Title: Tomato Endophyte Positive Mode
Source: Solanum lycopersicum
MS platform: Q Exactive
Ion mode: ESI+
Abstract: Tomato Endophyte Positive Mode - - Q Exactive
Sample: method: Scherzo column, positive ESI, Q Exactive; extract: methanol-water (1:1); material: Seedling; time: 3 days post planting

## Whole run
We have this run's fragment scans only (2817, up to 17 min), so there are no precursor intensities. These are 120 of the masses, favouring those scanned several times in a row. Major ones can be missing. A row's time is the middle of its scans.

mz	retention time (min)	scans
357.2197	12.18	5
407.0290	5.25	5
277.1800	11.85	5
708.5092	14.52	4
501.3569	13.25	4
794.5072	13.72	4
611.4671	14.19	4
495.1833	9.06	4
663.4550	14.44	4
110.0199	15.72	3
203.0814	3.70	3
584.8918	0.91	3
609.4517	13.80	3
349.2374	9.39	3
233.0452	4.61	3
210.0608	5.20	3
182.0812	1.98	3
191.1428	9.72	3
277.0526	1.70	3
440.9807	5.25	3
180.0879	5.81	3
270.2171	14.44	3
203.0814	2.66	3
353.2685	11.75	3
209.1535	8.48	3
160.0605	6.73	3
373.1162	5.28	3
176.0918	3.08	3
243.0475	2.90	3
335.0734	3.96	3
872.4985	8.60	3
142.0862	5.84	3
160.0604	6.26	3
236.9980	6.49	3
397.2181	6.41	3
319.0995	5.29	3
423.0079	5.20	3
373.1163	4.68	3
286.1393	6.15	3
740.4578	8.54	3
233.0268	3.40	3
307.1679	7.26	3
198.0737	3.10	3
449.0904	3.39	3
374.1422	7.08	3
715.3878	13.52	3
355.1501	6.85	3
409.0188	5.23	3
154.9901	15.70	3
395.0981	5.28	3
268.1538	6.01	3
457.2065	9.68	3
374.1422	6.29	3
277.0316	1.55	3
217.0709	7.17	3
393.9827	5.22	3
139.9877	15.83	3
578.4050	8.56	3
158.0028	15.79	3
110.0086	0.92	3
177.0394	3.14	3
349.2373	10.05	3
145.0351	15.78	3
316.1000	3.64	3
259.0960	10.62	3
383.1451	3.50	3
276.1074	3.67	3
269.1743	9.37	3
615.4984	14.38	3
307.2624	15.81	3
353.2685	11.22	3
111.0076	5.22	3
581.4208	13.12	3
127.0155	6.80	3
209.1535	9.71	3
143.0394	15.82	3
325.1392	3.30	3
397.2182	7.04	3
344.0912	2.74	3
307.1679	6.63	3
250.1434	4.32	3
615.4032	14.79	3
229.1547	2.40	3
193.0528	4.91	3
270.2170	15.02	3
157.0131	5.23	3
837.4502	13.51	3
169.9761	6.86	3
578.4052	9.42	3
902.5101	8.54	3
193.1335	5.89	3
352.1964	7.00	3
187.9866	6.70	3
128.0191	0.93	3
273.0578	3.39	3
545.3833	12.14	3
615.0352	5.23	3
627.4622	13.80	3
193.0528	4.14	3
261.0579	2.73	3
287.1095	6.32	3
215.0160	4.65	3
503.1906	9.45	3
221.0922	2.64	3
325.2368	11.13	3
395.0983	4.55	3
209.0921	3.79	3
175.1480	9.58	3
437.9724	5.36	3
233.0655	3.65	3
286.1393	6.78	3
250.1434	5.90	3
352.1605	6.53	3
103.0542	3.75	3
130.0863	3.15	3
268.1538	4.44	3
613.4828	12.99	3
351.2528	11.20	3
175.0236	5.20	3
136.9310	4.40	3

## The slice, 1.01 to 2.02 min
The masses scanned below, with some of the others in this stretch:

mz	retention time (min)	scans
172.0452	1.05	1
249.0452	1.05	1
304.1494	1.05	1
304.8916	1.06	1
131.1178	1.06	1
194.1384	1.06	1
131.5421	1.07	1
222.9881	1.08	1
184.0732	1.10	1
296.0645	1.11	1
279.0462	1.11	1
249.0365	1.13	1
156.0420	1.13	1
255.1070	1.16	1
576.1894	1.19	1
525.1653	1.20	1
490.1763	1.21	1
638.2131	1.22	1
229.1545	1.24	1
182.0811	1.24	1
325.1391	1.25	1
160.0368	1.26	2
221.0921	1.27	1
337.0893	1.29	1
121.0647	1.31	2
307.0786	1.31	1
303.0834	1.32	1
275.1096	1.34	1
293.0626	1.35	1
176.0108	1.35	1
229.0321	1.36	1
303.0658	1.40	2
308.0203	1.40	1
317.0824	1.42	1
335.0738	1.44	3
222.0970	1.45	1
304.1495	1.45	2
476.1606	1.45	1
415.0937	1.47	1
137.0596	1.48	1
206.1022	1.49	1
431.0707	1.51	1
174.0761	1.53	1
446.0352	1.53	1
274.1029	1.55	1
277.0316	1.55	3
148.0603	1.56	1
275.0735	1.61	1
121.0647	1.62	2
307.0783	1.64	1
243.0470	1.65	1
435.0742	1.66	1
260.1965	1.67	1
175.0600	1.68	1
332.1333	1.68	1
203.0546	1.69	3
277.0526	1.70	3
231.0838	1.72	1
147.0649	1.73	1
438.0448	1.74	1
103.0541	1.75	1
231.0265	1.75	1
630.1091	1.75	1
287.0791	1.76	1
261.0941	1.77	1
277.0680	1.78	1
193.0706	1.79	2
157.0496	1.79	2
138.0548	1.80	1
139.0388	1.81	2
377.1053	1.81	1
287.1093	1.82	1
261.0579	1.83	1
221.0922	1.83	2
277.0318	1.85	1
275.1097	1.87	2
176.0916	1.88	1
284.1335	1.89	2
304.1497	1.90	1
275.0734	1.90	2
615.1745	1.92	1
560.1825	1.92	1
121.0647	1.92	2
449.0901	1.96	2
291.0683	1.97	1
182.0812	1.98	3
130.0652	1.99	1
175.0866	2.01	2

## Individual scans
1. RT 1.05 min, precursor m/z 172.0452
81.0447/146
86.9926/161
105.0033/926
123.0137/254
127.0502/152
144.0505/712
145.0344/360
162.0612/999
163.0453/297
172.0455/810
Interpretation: Precursor loses HCN to 145.0344, CO to 144.0505. No formula scored well. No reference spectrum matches.

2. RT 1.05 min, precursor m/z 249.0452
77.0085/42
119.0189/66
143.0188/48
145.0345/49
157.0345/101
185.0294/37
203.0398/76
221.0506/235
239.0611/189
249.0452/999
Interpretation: Precursor loses CO to 221.0506, CH2O2 to 203.0398, CH2O2 + H2O to 185.0294. No formula scored well. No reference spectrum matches.

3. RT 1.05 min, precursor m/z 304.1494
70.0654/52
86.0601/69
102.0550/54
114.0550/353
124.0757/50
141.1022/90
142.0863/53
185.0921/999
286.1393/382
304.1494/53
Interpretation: [M+H]+ of C12H21N3O6, probably Nicotianamine, NC(CCNC(CCN1CCC1C(=O)O)C(=O)O)C(=O)O. Confidence 0.75. Likely class: Carboxylic acids and derivatives.
Peak formulas, by exact mass:
  m/z 70.0654 C4H8N+
  m/z 86.0601 C4H8NO+
  m/z 102.0550 C4H8NO2+
  m/z 114.0550 C5H8NO2+ (*CN1CCC1C(=O)O)
  m/z 124.0757 C7H10NO+
  m/z 141.1022 C7H13N2O+
  m/z 142.0863 C7H12NO2+
  m/z 185.0921 C8H13N2O3+
  m/z 286.1393 C12H20N3O5+ (H2O lost)
  m/z 304.1494 precursor
Chance of each structure for C12H21N3O6 [M+H]+:
  0.75 Nicotianamine, NC(CCNC(CCN1CCC1C(=O)O)C(=O)O)C(=O)O
  0.25 not listed

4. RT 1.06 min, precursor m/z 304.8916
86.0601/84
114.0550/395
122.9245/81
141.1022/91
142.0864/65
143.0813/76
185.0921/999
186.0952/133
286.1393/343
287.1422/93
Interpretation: Likely inorganic or metal-containing ion. A better scan would help confirm this. Confidence 0.78.

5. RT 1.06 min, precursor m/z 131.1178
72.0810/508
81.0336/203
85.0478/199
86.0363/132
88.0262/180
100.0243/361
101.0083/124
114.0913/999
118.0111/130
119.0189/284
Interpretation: Composition C6H15N2O+; not identified further. Possibly formed in the source. Some main peaks are unassigned, so the spectrum may be mixed.

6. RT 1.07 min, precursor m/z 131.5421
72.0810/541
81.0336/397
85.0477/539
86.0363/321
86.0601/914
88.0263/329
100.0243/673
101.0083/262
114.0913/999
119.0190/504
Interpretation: No formula scored well. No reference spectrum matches.

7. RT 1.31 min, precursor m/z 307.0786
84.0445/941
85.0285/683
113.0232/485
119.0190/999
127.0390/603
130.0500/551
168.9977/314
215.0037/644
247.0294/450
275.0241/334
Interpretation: Small ions: 130.0500 C5H8NO3+, 127.0390 C6H7O3+, 113.0232 C5H5O3+, 85.0285 C4H5O2+, 84.0445 C4H6NO+. No formula scored well. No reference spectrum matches.

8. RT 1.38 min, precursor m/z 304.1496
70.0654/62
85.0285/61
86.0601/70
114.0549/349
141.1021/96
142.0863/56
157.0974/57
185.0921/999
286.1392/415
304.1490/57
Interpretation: [M+H]+ of C12H21N3O6, probably Nicotianamine, NC(CCNC(CCN1CCC1C(=O)O)C(=O)O)C(=O)O. Confidence 0.75. Likely class: Carboxylic acids and derivatives.
Peak formulas, by exact mass:
  m/z 70.0654 C4H8N+
  m/z 85.0285 C4H5O2+
  m/z 86.0601 C4H8NO+
  m/z 114.0549 C5H8NO2+ (*CN1CCC1C(=O)O)
  m/z 141.1021 C7H13N2O+
  m/z 142.0863 C7H12NO2+
  m/z 157.0974 C7H13N2O2+
  m/z 185.0921 C8H13N2O3+
  m/z 286.1392 C12H20N3O5+ (H2O lost)
  m/z 304.1490 precursor
Chance of each structure for C12H21N3O6 [M+H]+:
  0.75 Nicotianamine, NC(CCNC(CCN1CCC1C(=O)O)C(=O)O)C(=O)O
  0.25 not listed

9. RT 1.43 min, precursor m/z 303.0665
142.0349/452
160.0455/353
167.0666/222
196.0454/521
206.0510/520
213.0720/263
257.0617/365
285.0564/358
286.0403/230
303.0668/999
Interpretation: Precursor loses NH3 to 286.0403, H2O to 285.0564, CH2O2 to 257.0617. No formula scored well. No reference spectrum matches.

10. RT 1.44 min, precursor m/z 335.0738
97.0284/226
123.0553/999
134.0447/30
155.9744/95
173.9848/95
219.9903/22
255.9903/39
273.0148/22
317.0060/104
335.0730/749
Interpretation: Small ions: 123.0553 C6H7N2O+, 97.0284 C5H5O2+. No formula scored well. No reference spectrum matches.

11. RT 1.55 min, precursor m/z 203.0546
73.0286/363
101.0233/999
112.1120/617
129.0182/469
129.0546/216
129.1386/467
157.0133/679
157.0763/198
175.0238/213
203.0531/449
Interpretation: Precursor loses C2H4 to 175.0238, C2H6O to 157.0133, C2H2O3 to 129.0546. Small ions: 157.0133 C6H5O5+, 129.0546 C6H9O3+, 129.0182 C5H5O4+, 101.0233 C4H5O3+, 73.0286 C3H5O2+. No formula scored well. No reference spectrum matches.

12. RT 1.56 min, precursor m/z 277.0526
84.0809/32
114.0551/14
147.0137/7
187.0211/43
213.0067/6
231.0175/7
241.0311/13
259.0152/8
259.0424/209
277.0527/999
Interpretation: Precursor loses H2O to 259.0424. Small ions: 114.0551 C5H8NO2+. No formula scored well. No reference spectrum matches.

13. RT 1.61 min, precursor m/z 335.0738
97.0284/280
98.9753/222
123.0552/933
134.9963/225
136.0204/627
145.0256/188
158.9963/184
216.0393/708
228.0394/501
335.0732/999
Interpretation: Small ions: 123.0552 C6H7N2O+, 97.0284 C5H5O2+. No formula scored well. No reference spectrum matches.

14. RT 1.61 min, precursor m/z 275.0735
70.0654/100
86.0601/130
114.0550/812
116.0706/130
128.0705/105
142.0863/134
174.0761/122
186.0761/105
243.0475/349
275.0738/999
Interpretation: Precursor loses CH4O to 243.0475. Small ions: 128.0705 C6H10NO2+, 116.0706 C5H10NO2+, 114.0550 C5H8NO2+, 86.0601 C4H8NO+, 70.0654 C4H8N+. No formula scored well. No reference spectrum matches.

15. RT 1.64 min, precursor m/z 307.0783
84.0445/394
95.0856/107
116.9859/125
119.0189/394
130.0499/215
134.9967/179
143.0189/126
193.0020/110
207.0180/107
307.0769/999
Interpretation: Small ions: 130.0499 C5H8NO3+, 95.0856 C7H11+, 84.0445 C4H6NO+. No formula scored well. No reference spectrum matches.

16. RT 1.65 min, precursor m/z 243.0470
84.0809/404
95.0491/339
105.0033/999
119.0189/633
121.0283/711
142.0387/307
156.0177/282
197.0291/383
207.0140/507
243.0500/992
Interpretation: No formula scored well. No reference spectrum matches.

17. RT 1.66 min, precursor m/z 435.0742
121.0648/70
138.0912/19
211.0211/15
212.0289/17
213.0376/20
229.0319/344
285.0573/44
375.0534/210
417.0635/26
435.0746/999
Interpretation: Ion formula probably C14H20NaO14+. Confidence 0.83.
Peak formulas, by exact mass:
  m/z 121.0648 C8H9O+
  m/z 211.0211 C7H8NaO6+
  m/z 213.0376 C7H10NaO6+
  m/z 229.0319 C7H10NaO7+
  m/z 285.0573 C10H14NaO8+
  m/z 375.0534 C12H16NaO12+ (C2H4O2 lost)
  m/z 417.0635 C14H18NaO13+ (H2O lost)
  m/z 435.0746 precursor

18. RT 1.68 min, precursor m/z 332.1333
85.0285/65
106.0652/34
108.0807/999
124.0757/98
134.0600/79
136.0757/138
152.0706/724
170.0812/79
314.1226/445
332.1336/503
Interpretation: Tentatively Pyridoxine + O-Hex, Cc1ncc(COC2OC(CO)C(O)C(O)C2O)c(CO)c1O or a related isomer (C14H21NO8, [M+H]+). Confidence 0.68. Likely class: Pyridines and derivatives.
Peak formulas, by exact mass:
  m/z 85.0285 C4H5O2+
  m/z 108.0807 C7H10N+
  m/z 124.0757 C7H10NO+
  m/z 134.0600 C8H8NO+
  m/z 136.0757 C8H10NO+
  m/z 152.0706 C8H10NO2+
  m/z 170.0812 C8H12NO3+
  m/z 314.1226 C14H20NO7+ (H2O lost)
  m/z 332.1336 precursor
Chance of each structure for C14H21NO8 [M+H]+:
  0.24 Pyridoxine + O-Hex, Cc1ncc(COC2OC(CO)C(O)C(O)C2O)c(CO)c1O
  0.06 Cc1ncc(COCC2OC(O)C(O)C(O)C2O)c(CO)c1O
  0.04 Cc1ncc(COC2(CO)OC(CO)C(O)C2O)c(CO)c1O
  0.66 not listed

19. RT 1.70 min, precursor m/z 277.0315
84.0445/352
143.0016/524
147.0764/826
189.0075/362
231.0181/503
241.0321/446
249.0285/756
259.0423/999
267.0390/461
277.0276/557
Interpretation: Likely calcium adduct ion: CaC11H13N2O2S+. Confidence 0.54.

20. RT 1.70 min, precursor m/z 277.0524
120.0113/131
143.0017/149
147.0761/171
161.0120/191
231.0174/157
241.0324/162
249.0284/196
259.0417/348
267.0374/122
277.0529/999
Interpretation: Precursor loses H2O to 259.0417, 2 H2O to 241.0324. No formula scored well. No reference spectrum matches.

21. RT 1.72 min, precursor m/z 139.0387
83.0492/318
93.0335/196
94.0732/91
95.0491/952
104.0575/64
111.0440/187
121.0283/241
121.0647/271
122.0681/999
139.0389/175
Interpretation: Composition C7H7O3+; not identified further. Possibly formed in the source. Confidence 1.00.
Peak formulas, by exact mass:
  m/z 83.0492 C5H7O+ (C2O2 lost)
  m/z 93.0335 C6H5O+ (CH2O2 lost)
  m/z 95.0491 C6H7O+ (CO2 lost)
  m/z 111.0440 C6H7O2+ (CO lost)
  m/z 121.0283 C7H5O2+ (H2O lost)
  m/z 139.0389 precursor

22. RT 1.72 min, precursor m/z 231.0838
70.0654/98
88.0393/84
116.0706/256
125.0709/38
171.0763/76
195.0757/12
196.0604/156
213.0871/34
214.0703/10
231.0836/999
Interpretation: Small ions: 171.0763 C7H11N2O3+, 125.0709 C6H9N2O+, 88.0393 C3H6NO2+, 70.0654 C4H8N+. No formula scored well. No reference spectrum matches.

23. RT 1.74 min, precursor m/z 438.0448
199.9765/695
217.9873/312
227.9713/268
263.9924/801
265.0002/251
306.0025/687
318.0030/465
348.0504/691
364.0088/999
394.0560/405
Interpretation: Likely iron adduct ion: FeC14H22O12+. Confidence 0.84.

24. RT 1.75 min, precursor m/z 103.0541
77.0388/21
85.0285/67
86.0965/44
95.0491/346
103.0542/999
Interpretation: Small ions: 77.0388 C6H5+. No formula scored well. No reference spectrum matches.

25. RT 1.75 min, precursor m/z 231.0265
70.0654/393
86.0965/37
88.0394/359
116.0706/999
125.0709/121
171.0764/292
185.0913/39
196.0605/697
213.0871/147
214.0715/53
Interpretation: Small ions: 88.0394 C3H6NO2+, 70.0654 C4H8N+. No formula scored well. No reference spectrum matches.

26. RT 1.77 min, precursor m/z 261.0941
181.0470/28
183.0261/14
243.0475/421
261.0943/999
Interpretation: Ion formula probably C9H18NaO7+. This ion alone may not settle the call.

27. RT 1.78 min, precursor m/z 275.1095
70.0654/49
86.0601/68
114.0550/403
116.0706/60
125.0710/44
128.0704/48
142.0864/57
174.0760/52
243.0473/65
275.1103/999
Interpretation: Small ions: 128.0704 C6H10NO2+, 125.0710 C6H9N2O+, 116.0706 C5H10NO2+, 114.0550 C5H8NO2+, 86.0601 C4H8NO+, 70.0654 C4H8N+. Candidate ion formulas, none certain: C8H15N6O5+ 0.23. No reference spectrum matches.

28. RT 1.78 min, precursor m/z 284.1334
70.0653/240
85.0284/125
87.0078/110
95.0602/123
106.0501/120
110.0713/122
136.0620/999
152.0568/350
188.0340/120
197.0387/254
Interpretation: Small ions: 110.0713 C5H8N3+, 106.0501 C3H8NO3+, 95.0602 C5H7N2+, 87.0078 C3H3O3+, 85.0284 C4H5O2+, 70.0653 C4H8N+. No formula scored well. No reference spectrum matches.

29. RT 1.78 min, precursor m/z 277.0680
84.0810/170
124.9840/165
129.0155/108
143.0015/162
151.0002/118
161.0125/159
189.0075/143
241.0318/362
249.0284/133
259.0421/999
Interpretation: Small ions: 84.0810 C5H10N+. No formula scored well. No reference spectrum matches.

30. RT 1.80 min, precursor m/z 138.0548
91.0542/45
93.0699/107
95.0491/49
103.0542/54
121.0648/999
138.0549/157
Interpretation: Ion formula probably C7H8NO2+. Some main peaks are unassigned, so the spectrum may be mixed.

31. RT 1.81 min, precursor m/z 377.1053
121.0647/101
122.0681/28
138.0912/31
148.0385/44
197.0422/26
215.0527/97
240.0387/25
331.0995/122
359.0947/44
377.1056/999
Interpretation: Likely formula C13H22O11 ([M+Na]+, ion C13H22NaO11+). A better scan would help confirm this. Confidence 0.91.
Peak formulas, by exact mass:
  m/z 121.0647 C8H9O+
  m/z 197.0422 C7H10NaO5+
  m/z 215.0527 C7H12NaO6+
  m/z 331.0995 C12H20NaO9+ (CH2O2 lost)
  m/z 359.0947 C13H20NaO10+ (H2O lost)
  m/z 377.1056 precursor

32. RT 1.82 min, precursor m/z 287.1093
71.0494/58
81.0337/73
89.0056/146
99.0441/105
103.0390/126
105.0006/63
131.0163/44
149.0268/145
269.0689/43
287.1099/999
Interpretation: Small ions: 103.0390 C4H7O3+, 99.0441 C5H7O2+, 81.0337 C5H5O+, 71.0494 C4H7O+. No formula scored well. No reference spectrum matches.

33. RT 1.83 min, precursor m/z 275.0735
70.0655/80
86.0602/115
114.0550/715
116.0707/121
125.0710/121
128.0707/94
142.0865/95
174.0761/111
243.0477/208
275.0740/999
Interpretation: Precursor loses CH4O to 243.0477. Small ions: 128.0707 C6H10NO2+, 125.0710 C6H9N2O+, 116.0707 C5H10NO2+, 114.0550 C5H8NO2+, 86.0602 C4H8NO+, 70.0655 C4H8N+. Candidate ion formulas, none certain: C7H11N6O6+ 0.10. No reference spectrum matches.

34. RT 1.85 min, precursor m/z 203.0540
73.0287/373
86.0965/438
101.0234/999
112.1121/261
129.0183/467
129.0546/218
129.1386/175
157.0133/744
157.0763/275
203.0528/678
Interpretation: Precursor loses C2H6O to 157.0133, C2H2O3 to 129.0546. Small ions: 157.0133 C6H5O5+, 129.0546 C6H9O3+, 129.0183 C5H5O4+, 101.0234 C4H5O3+, 73.0287 C3H5O2+. No formula scored well. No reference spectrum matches.

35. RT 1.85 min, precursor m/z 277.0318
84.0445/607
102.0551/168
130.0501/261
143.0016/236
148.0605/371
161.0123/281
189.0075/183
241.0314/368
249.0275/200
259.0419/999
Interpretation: Small ions: 148.0605 C5H10NO4+, 130.0501 C5H8NO3+, 102.0551 C4H8NO2+, 84.0445 C4H6NO+. No formula scored well. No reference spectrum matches.

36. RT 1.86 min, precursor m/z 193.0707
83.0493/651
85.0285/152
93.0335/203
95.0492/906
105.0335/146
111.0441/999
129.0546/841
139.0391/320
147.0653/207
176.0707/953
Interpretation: Tentatively Quinic acid, O=C(O)C1(O)CC(O)C(O)C(O)C1 (C7H12O6, [M+H]+). Confidence 0.51.
Peak formulas, by exact mass:
  m/z 83.0493 C5H7O+
  m/z 85.0285 C4H5O2+
  m/z 93.0335 C6H5O+
  m/z 95.0492 C6H7O+
  m/z 111.0441 C6H7O2+
  m/z 129.0546 C6H9O3+ (CH2O2 + H2O lost)
  m/z 139.0391 C7H7O3+ (3 H2O lost)
  m/z 147.0653 C6H11O4+ (CH2O2 lost)
Chance of each structure for C7H12O6 [M+H]+:
  0.51 Quinic acid, O=C(O)C1(O)CC(O)C(O)C(O)C1
  0.03 1,2,4,5-tetrahydroxycyclohexane-1-carboxylic acid, O=C(O)C1(O)CC(O)C(O)CC1O
  0.46 not listed

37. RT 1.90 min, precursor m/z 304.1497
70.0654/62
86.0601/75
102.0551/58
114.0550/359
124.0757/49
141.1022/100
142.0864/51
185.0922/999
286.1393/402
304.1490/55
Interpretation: [M+H]+ of C12H21N3O6, probably Nicotianamine, NC(CCNC(CCN1CCC1C(=O)O)C(=O)O)C(=O)O. Confidence 0.75.
Peak formulas, by exact mass:
  m/z 70.0654 C4H8N+
  m/z 86.0601 C4H8NO+
  m/z 102.0551 C4H8NO2+
  m/z 114.0550 C5H8NO2+ (*CN1CCC1C(=O)O)
  m/z 124.0757 C7H10NO+
  m/z 141.1022 C7H13N2O+
  m/z 142.0864 C7H12NO2+
  m/z 185.0922 C8H13N2O3+
  m/z 286.1393 C12H20N3O5+ (H2O lost)
  m/z 304.1490 precursor
Chance of each structure for C12H21N3O6 [M+H]+:
  0.75 Nicotianamine, NC(CCNC(CCN1CCC1C(=O)O)C(=O)O)C(=O)O
  0.25 not listed

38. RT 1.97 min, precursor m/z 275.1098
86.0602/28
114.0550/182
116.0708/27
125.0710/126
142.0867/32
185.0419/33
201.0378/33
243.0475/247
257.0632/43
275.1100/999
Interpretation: Likely metal adduct ion. Confidence 0.57.

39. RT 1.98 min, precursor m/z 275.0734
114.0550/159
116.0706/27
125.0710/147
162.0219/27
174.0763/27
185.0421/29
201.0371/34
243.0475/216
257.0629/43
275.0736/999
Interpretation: Composition C9H16NaO8+; not identified further. A better scan would help confirm this.

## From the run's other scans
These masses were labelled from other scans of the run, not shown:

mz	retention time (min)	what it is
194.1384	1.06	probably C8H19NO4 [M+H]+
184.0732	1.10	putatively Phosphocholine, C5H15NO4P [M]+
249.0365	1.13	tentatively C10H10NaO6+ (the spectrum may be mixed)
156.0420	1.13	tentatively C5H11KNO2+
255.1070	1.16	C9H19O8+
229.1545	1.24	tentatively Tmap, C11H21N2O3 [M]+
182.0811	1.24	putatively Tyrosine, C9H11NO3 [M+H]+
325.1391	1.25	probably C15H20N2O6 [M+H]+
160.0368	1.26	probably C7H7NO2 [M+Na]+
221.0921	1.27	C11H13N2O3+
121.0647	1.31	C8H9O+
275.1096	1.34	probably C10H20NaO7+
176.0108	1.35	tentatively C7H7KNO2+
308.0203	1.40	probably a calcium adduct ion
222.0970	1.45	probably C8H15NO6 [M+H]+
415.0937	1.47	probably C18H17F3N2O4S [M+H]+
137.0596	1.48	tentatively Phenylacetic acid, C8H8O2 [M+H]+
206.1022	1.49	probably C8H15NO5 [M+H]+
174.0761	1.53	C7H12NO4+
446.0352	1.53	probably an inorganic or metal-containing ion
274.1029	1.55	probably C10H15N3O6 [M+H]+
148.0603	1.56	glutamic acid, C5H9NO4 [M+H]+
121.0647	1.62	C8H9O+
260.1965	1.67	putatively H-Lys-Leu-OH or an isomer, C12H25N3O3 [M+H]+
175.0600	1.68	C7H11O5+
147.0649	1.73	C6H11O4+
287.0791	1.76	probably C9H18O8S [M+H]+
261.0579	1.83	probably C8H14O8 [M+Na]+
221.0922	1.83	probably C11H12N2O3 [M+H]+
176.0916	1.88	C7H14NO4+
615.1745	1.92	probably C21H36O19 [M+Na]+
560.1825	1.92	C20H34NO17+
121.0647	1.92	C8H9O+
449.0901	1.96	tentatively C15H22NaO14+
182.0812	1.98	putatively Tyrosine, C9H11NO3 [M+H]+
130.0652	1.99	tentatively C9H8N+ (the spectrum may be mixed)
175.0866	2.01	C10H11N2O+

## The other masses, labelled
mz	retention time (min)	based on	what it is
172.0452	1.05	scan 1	not assigned
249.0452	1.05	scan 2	not assigned
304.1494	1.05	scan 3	likely Nicotianamine, C12H21N3O6 [M+H]+
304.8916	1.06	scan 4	probably an inorganic or metal-containing ion
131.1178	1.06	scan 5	probably C6H15N2O+ (the spectrum may be mixed)
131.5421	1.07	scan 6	not assigned
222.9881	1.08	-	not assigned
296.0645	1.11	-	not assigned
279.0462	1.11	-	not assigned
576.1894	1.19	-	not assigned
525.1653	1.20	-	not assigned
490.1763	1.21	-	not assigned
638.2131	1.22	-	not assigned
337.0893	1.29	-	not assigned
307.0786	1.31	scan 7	not assigned
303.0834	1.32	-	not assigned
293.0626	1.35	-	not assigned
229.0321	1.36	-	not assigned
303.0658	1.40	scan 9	not assigned
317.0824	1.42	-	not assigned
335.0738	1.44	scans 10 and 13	not assigned
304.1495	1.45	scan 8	likely Nicotianamine, C12H21N3O6 [M+H]+
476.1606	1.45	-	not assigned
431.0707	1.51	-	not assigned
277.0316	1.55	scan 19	probably a calcium adduct ion
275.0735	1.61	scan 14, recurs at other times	not assigned (perhaps background, or a peak's tail)
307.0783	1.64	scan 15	not assigned
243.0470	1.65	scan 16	not assigned
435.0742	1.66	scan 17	tentatively C14H20NaO14+
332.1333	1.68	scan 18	tentatively Pyridoxine + O-Hex or an isomer, C14H21NO8 [M+H]+
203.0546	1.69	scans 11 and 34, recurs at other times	not assigned (perhaps background, or a peak's tail)
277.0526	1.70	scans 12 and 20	not assigned
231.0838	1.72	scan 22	not assigned
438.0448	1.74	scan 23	probably an iron adduct ion
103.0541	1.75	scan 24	not assigned
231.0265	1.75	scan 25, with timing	probably [M+K]+ of the molecule that gives 193.0706 (tentatively Quinic acid)
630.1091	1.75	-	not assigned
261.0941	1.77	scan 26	tentatively C9H18NaO7+
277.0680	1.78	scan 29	not assigned
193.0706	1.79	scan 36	tentatively Quinic acid, C7H12O6 [M+H]+
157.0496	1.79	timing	probably [M+H-2H2O]+ of the molecule that gives 193.0706 (tentatively Quinic acid)
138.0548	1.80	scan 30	tentatively C7H8NO2+ (the spectrum may be mixed)
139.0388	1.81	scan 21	C7H7O3+
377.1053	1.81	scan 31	probably C13H22O11 [M+Na]+
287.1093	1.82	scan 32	not assigned
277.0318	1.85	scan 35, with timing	probably [M+K]+ of the molecule that gives 261.0579 (C8H14O8)
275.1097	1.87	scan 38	probably a metal adduct ion
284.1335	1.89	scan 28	not assigned
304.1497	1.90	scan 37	likely Nicotianamine, C12H21N3O6 [M+H]+
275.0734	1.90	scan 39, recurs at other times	probably C9H16NaO8+ (perhaps background, or a peak's tail)
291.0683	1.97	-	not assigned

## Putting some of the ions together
- At 1.79 min, 3 masses probably come from one molecule, tentatively Quinic acid (C7H12O6): 193.0706 [M+H]+, 231.0265 [M+K]+ and 157.0496 [M+H-2H2O]+.
- At 1.83 min, 2 masses probably come from one molecule, C8H14O8: 261.0579 [M+Na]+ and 277.0318 [M+K]+.